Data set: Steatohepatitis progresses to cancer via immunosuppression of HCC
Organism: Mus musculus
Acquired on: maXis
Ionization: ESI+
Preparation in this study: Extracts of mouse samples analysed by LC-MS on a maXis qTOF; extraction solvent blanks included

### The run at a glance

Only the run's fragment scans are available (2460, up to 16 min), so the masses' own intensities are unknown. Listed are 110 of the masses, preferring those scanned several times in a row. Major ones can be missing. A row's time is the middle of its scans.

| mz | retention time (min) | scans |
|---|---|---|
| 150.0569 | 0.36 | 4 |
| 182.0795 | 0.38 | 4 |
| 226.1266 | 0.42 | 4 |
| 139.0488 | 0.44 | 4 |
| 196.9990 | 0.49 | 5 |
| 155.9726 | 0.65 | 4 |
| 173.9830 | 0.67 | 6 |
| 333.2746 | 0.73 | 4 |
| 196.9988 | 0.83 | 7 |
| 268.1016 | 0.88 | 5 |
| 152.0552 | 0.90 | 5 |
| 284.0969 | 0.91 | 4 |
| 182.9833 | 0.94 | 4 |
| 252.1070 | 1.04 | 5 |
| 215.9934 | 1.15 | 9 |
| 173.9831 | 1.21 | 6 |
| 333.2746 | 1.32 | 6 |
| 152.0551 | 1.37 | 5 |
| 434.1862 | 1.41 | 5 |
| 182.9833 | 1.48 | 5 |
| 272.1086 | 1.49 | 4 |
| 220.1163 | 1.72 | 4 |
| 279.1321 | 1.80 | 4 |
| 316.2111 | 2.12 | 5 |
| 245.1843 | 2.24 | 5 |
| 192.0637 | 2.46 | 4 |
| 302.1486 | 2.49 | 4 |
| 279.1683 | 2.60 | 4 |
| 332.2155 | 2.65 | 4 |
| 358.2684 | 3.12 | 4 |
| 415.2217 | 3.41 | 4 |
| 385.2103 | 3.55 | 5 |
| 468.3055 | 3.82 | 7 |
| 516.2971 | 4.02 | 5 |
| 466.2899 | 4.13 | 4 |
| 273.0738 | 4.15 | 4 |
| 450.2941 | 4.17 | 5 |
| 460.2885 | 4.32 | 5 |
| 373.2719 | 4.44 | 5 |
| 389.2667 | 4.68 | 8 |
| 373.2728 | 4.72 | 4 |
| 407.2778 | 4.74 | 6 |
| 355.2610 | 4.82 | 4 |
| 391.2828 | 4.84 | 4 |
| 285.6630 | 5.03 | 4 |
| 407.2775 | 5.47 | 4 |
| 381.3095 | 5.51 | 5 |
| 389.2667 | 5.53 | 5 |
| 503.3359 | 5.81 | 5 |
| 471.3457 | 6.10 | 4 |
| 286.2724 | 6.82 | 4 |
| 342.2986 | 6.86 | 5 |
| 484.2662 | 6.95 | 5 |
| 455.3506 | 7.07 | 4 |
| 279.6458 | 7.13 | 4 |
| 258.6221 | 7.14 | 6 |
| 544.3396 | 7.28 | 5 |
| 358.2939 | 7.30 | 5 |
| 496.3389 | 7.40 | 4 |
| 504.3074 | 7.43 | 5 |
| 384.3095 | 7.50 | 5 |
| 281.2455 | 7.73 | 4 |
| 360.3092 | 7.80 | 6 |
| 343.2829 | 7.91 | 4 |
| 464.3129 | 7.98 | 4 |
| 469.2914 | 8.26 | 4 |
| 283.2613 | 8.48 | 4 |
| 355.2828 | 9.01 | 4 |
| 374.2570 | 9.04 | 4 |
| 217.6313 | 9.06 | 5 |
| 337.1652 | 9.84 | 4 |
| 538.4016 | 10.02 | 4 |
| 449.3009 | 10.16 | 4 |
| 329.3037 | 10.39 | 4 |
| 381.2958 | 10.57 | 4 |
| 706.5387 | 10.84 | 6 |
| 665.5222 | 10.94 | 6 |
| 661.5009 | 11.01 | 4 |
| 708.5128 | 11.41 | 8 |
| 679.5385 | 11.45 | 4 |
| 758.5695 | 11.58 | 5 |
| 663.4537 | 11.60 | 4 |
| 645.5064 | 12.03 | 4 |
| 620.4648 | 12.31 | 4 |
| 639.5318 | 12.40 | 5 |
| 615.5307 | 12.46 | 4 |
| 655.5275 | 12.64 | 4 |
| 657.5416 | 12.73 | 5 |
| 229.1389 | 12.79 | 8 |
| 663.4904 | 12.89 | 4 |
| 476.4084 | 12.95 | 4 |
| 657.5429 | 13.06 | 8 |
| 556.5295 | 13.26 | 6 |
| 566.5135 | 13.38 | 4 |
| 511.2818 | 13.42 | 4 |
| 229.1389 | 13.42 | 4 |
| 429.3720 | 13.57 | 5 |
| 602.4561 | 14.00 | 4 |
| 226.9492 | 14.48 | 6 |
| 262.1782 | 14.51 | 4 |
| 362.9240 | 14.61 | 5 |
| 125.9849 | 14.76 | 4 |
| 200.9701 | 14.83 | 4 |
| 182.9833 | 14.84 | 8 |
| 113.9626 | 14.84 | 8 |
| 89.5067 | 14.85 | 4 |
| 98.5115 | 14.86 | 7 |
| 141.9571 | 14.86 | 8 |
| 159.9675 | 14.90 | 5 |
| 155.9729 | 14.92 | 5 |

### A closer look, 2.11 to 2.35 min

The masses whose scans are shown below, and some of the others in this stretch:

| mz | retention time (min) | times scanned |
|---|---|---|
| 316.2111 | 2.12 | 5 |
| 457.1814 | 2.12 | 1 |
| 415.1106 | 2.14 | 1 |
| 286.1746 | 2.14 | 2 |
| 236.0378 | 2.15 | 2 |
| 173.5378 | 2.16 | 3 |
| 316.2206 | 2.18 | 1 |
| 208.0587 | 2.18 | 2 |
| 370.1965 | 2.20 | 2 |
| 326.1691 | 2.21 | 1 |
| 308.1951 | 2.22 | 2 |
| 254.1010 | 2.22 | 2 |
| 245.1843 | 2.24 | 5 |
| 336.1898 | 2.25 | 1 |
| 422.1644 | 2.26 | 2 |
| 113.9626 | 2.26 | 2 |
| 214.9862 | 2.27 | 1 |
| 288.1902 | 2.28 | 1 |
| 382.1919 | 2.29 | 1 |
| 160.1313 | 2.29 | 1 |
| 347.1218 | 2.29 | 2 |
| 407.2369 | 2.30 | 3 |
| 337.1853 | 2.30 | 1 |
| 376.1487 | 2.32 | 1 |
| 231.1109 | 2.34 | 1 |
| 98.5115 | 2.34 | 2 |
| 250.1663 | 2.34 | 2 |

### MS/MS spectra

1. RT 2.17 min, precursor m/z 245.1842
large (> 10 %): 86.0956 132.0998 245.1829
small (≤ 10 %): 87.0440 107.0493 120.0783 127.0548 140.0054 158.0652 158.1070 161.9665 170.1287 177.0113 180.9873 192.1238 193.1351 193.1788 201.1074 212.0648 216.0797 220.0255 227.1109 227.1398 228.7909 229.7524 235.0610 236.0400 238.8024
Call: Ion C12H25N2O3+, likely [M+H]+ of C12H24N2O3; structure open. Class: Carboxylic acids and derivatives.
Candidates for C12H24N2O3 [M+H]+, with the chance of each:
- Leucylleucine, CC(C)CC(N)C(=O)NC(CC(C)C)C(=O)O (7%)
- H-Leu-Ile-OH, CCC(C)C(NC(=O)C(N)CC(C)C)C(=O)O (5%)
- something else (88%)
Peak assignments:
- 86.0956 C5H12N+
- 87.0440 C4H7O2+
- 107.0493 C7H7O+
- 120.0783 C8H10N+
- 132.0998 C6H14NO2+
- 245.1829 C12H25N2O3+ (precursor)

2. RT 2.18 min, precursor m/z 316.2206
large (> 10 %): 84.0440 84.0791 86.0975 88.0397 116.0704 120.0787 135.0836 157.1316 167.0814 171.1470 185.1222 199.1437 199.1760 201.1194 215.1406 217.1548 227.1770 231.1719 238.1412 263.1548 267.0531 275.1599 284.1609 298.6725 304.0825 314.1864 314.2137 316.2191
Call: Ion formula C15H30N3O4+; adduct and structure open. This scan alone may not settle the call.

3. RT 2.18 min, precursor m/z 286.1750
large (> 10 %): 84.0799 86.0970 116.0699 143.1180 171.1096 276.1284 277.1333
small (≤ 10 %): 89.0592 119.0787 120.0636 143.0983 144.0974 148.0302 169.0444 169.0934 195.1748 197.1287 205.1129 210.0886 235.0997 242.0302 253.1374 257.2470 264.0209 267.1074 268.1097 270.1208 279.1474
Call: Ion C13H24N3O4+, likely [M+H]+ of C13H23N3O4; structure open. Class: Carboxylic acids and derivatives.
Candidates for C13H23N3O4 [M+H]+, with the chance of each:
- Ala-Val-Pro, CC(N)C(=O)NC(C(=O)N1CCCC1C(=O)O)C(C)C (14%)
- Gly-Leu-Pro, CC(C)CC(NC(=O)CN)C(=O)N1CCCC1C(=O)O (14%)
- CC(C)CC(N)C(=O)NCC(=O)N1CCCC1C(=O)O (10%)
- Gly-Ile-Pro, CCC(C)C(NC(=O)CN)C(=O)N1CCCC1C(=O)O (8%)
- Val-Ala-Pro, CC(NC(=O)C(N)C(C)C)C(=O)N1CCCC1C(=O)O (8%)
- something else (46%)
Peak assignments:
- 84.0799 C5H10N+
- 86.0970 C5H12N+
- 89.0592 C4H9O2+
- 116.0699 C5H10NO2+
- 120.0636 C4H10NO3+
- 143.1180 C7H15N2O+

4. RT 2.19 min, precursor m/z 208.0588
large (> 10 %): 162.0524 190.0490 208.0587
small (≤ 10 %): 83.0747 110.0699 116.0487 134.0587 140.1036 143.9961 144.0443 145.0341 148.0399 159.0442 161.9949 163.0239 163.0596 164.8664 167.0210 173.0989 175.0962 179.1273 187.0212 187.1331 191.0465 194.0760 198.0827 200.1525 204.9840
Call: Ion C10H10NO4+, likely [M+H]+ of C10H9NO4; structure open.
Candidates for C10H9NO4 [M+H]+, with the chance of each:
- 2-(6-hydroxy-2-oxo-1,3-dihydroindol-3-yl)acetic acid, O=C(O)CC1C(=O)Nc2cc(O)ccc21 (8%)
- 2-(7-hydroxy-2-oxo-1,3-dihydroindol-3-yl)acetic acid, O=C(O)CC1C(=O)Nc2c(O)cccc21 (7%)
- 2-(5-hydroxy-2-oxo-1,3-dihydroindol-3-yl)acetic acid, O=C(O)CC1C(=O)Nc2ccc(O)cc21 (in silico) (5%)
- something else (80%)
Peak assignments:
- 162.0524 C9H8NO2+ (loss of CH2O2)
- 190.0490 C10H8NO3+ (loss of H2O)
- 208.0587 C10H10NO4+ (precursor)

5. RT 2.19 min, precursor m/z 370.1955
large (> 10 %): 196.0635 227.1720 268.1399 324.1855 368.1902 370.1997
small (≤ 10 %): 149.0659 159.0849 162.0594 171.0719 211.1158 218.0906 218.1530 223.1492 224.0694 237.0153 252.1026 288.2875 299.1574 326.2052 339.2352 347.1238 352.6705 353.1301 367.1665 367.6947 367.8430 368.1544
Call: Losses from the precursor: CO2 to 326.2052.

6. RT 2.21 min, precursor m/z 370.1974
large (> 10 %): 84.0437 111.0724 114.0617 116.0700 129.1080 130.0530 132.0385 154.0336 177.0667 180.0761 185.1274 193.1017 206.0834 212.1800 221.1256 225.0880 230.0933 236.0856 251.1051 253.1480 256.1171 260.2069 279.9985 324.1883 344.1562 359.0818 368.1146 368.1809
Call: Formula candidates: C17H28N3O6+, score 0.18. Losses from the precursor: CH2O2 to 324.1883. Low-mass fragments fit 116.0700 C5H10NO2+, 84.0437 C4H6NO+.

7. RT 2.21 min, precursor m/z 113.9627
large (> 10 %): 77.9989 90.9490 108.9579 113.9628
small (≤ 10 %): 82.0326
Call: Likely iron adduct ion: FeC2H4NO+. This scan alone may not settle the call.

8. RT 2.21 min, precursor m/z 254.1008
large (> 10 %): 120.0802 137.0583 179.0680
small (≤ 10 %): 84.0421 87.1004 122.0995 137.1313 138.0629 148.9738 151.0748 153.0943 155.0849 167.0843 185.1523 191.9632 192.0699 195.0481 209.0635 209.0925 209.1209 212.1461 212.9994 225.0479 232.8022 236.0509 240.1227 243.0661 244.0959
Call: Best ion formula, uncertain: C12H16NO5+.
Peak assignments:
- 120.0802 C8H10N+
- 137.0583 C8H9O2+
- 151.0748 C9H11O2+
- 179.0680 C10H11O3+ (loss of C2H5NO2)

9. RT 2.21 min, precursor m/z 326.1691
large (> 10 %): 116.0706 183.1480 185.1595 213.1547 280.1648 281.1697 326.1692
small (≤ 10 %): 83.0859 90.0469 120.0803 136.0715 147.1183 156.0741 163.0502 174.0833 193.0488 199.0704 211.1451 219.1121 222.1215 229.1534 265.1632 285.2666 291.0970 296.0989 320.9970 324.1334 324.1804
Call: Formula candidates: C15H24N3O5+, score 0.64. The first would be C15H23N3O5 as [M+H]+. Under C15H24N3O5+: peaks explained: 280.1648 C14H22N3O3+, 229.1534 C11H21N2O3+, 222.1215 C11H16N3O2+, 219.1121 C12H15N2O2+, 199.0704 C8H11N2O4+, 193.0488 C10H9O4+, 183.1480 C10H19N2O+, 163.0502 C8H7N2O2+, 156.0741 C6H10N3O2+, 136.0715 C3H10N3O3+, 120.0803 C8H10N+, 116.0706 C5H10NO2+, 83.0859 C6H11+.

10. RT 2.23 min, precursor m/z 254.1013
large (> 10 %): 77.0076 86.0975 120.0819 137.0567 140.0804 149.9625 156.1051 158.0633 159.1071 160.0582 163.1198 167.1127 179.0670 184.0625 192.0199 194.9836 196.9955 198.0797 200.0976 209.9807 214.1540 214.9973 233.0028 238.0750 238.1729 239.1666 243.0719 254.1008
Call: Losses from the precursor: C2H5NO2 to 179.0670.

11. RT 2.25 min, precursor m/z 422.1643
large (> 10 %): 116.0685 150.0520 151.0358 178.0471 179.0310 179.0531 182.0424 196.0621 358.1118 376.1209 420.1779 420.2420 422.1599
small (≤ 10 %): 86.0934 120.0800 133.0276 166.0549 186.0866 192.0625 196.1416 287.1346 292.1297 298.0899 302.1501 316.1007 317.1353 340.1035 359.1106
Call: Losses from the precursor: C2H6O to 376.1209. Low-mass fragments fit 120.0800 C8H10N+, 116.0685 C5H10NO2+.

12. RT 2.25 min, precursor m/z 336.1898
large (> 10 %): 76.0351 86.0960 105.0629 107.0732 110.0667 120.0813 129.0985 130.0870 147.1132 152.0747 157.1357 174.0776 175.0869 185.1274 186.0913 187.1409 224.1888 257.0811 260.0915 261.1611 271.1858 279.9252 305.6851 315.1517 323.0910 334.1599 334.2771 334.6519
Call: Best ion formula, uncertain: C17H26N3O4+. This scan alone may not settle the call.

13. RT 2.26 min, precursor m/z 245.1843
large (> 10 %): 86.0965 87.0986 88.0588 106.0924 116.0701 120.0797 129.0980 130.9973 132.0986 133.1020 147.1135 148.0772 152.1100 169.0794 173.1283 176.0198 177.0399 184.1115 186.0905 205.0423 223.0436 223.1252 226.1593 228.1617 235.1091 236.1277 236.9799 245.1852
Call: Best ion formula, uncertain: C12H25N2O3+.

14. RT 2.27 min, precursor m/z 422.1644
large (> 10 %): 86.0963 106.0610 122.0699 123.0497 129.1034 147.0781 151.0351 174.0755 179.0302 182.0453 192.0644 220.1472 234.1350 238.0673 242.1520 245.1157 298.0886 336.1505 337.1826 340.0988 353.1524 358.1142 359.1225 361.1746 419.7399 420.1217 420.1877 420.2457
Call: Best ion formula, uncertain: C21H25N3NaO5+. This ion alone may not settle the call.
Peak assignments:
- 86.0963 C5H12N+
- 122.0699 C6H8N3+
- 174.0755 C7H12NO4+
- 179.0302 C7H8NaO4+
- 192.0644 C10H10NO3+
- 242.1520 C16H20NO+
- 245.1157 C15H17O3+

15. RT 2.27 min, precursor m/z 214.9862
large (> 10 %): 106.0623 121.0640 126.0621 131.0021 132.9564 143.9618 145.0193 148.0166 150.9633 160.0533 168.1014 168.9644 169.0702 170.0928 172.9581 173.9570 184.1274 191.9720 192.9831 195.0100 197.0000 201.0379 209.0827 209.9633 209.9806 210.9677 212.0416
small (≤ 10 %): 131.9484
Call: Reads as inorganic or metal-containing ion. This scan alone may not settle the call.

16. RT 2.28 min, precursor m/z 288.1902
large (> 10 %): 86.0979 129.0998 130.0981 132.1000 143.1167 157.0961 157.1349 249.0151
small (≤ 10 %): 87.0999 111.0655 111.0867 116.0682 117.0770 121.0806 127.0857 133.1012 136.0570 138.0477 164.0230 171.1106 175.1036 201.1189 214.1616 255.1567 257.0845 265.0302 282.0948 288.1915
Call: Ion C13H26N3O4+, likely [M+H]+ of C13H25N3O4; structure open. This scan alone may not settle the call.
Candidates for C13H25N3O4 [M+H]+, with the chance of each:
- Gly-Val-Leu, CC(C)CC(NC(=O)C(NC(=O)CN)C(C)C)C(=O)O (10%)
- Val-Gly-Ile, CCC(C)C(NC(=O)CNC(=O)C(N)C(C)C)C(=O)O (5%)
- Gly-Val-Ile, CCC(C)C(NC(=O)C(NC(=O)CN)C(C)C)C(=O)O (3%)
- something else (82%)
Peak assignments:
- 116.0682 C5H10NO2+
- 127.0857 C6H11N2O+
- 129.0998 C6H13N2O+
- 132.1000 C6H14NO2+
- 143.1167 C7H15N2O+
- 157.0961 C7H13N2O2+
- 171.1106 C8H15N2O2+
- 288.1915 C13H26N3O4+ (precursor)

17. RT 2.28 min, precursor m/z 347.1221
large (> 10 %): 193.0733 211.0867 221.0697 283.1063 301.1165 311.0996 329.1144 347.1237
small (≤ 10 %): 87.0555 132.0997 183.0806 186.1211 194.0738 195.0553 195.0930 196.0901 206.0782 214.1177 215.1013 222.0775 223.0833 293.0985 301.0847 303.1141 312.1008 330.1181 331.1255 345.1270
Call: Best ion formula, uncertain: C17H19N2O6+.
Candidates for C17H18N2O6 [M+H]+, with the chance of each:
- Nifedipine, COC(=O)C1=C(C)NC(C)=C(C(=O)OC)C1c1ccccc1[N+](=O)[O-] (26%)
- something else (74%)
Peak assignments:
- 87.0555 C3H7N2O+
- 183.0806 C13H11O+
- 193.0733 C13H9N2+
- 195.0553 C12H7N2O+
- 206.0782 C11H12NO3+
- 211.0867 C13H11N2O+
- 215.1013 C9H15N2O4+
- 221.0697 C14H9N2O+
- 223.0833 C14H11N2O+
- 283.1063 C16H15N2O3+ (loss of CH2O2 + H2O)
- 293.0985 C15H17O6+ (loss of C2H2N2)
- 301.1165 C16H17N2O4+ (loss of CH2O2)
- 311.0996 C17H15N2O4+ (loss of 2 H2O)
- 347.1237 C17H19N2O6+ (precursor)

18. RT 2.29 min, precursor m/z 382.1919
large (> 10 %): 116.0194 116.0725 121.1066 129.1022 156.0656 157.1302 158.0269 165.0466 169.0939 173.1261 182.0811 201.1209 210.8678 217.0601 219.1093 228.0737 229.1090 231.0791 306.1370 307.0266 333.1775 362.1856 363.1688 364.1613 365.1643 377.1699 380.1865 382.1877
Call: Best ion formula, uncertain: C16H29N3NaO6+. This ion alone may not settle the call.

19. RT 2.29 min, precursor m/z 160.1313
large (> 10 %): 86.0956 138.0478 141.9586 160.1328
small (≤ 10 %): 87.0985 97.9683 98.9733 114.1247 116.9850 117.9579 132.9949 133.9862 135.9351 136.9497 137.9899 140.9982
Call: Ion formula C8H18NO2+; adduct and structure open. This scan alone may not settle the call.
Peak assignments:
- 86.0956 C5H12N+ (loss of C3H6O2)
- 160.1328 C8H18NO2+ (precursor)

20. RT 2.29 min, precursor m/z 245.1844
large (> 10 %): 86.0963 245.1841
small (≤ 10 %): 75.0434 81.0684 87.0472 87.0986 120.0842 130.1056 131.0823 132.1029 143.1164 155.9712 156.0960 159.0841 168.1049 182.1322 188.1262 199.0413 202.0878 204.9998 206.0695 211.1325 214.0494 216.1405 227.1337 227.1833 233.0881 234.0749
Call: Ion C12H25N2O3+, likely [M+H]+ of C12H24N2O3; structure open. Class: Carboxylic acids and derivatives. This scan alone may not settle the call.
Candidates for C12H24N2O3 [M+H]+, with the chance of each:
- Leucylleucine, CC(C)CC(N)C(=O)NC(CC(C)C)C(=O)O (20%)
- H-Leu-Ile-OH, CCC(C)C(NC(=O)C(N)CC(C)C)C(=O)O (6%)
- something else (74%)
Peak assignments:
- 86.0963 C5H12N+
- 245.1841 C12H25N2O3+ (precursor)

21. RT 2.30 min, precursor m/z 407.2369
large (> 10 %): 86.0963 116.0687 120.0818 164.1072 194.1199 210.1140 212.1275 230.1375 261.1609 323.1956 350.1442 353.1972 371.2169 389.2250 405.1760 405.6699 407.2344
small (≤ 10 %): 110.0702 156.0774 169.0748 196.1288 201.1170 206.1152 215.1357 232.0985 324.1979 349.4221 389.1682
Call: Best ion formula, uncertain: C18H35N2O8+.
Peak assignments:
- 86.0963 C5H12N+
- 116.0687 C5H10NO2+
- 169.0748 C11H9N2+
- 206.1152 C12H16NO2+
- 212.1275 C11H18NO3+
- 215.1357 C10H19N2O3+
- 230.1375 C11H20NO4+
- 323.1956 C17H27N2O4+
- 371.2169 C18H31N2O6+ (loss of 2 H2O)
- 389.2250 C18H33N2O7+ (loss of H2O)
- 407.2344 C18H35N2O8+ (precursor)

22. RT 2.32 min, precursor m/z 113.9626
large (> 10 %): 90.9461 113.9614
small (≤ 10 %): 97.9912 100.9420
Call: Reads as inorganic or metal-containing ion. This scan alone may not settle the call.

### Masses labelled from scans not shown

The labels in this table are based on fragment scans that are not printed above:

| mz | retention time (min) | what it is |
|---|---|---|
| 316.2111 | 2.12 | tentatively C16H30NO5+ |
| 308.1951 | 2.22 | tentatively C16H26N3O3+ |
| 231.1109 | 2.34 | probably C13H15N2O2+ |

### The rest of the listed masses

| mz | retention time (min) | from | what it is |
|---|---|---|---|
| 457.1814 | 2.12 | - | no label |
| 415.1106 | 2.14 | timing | probably [2M+H]+ of the molecule that gives 208.0587 (C10H9NO4) |
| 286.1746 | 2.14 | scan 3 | probably C13H23N3O4 [M+H]+ |
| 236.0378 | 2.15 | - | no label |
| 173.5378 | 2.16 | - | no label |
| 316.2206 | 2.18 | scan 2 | probably C15H30N3O4+ |
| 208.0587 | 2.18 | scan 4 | probably C10H9NO4 [M+H]+ |
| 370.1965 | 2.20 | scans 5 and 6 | no label |
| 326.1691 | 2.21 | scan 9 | no label |
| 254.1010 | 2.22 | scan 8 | tentatively C12H16NO5+ |
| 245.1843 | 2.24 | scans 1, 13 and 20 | probably C12H24N2O3 [M+H]+ |
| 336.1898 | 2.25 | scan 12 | tentatively C17H26N3O4+ |
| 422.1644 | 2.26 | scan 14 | tentatively C21H25N3NaO5+ |
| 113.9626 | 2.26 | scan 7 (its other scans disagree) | probably an iron adduct ion |
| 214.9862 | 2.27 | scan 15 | probably an inorganic or metal-containing ion |
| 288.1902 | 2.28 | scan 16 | probably C13H25N3O4 [M+H]+ |
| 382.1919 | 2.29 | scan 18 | tentatively C16H29N3NaO6+ |
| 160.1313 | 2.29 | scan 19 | probably C8H18NO2+ |
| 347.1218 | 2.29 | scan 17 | tentatively C17H19N2O6+ |
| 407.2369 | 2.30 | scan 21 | tentatively C18H35N2O8+ |
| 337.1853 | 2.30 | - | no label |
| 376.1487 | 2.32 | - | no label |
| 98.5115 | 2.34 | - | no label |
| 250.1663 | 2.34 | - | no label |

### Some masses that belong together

- At 2.18 min, 2 masses probably come from one molecule, C10H9NO4: 208.0587 [M+H]+ and 415.1106 [2M+H]+.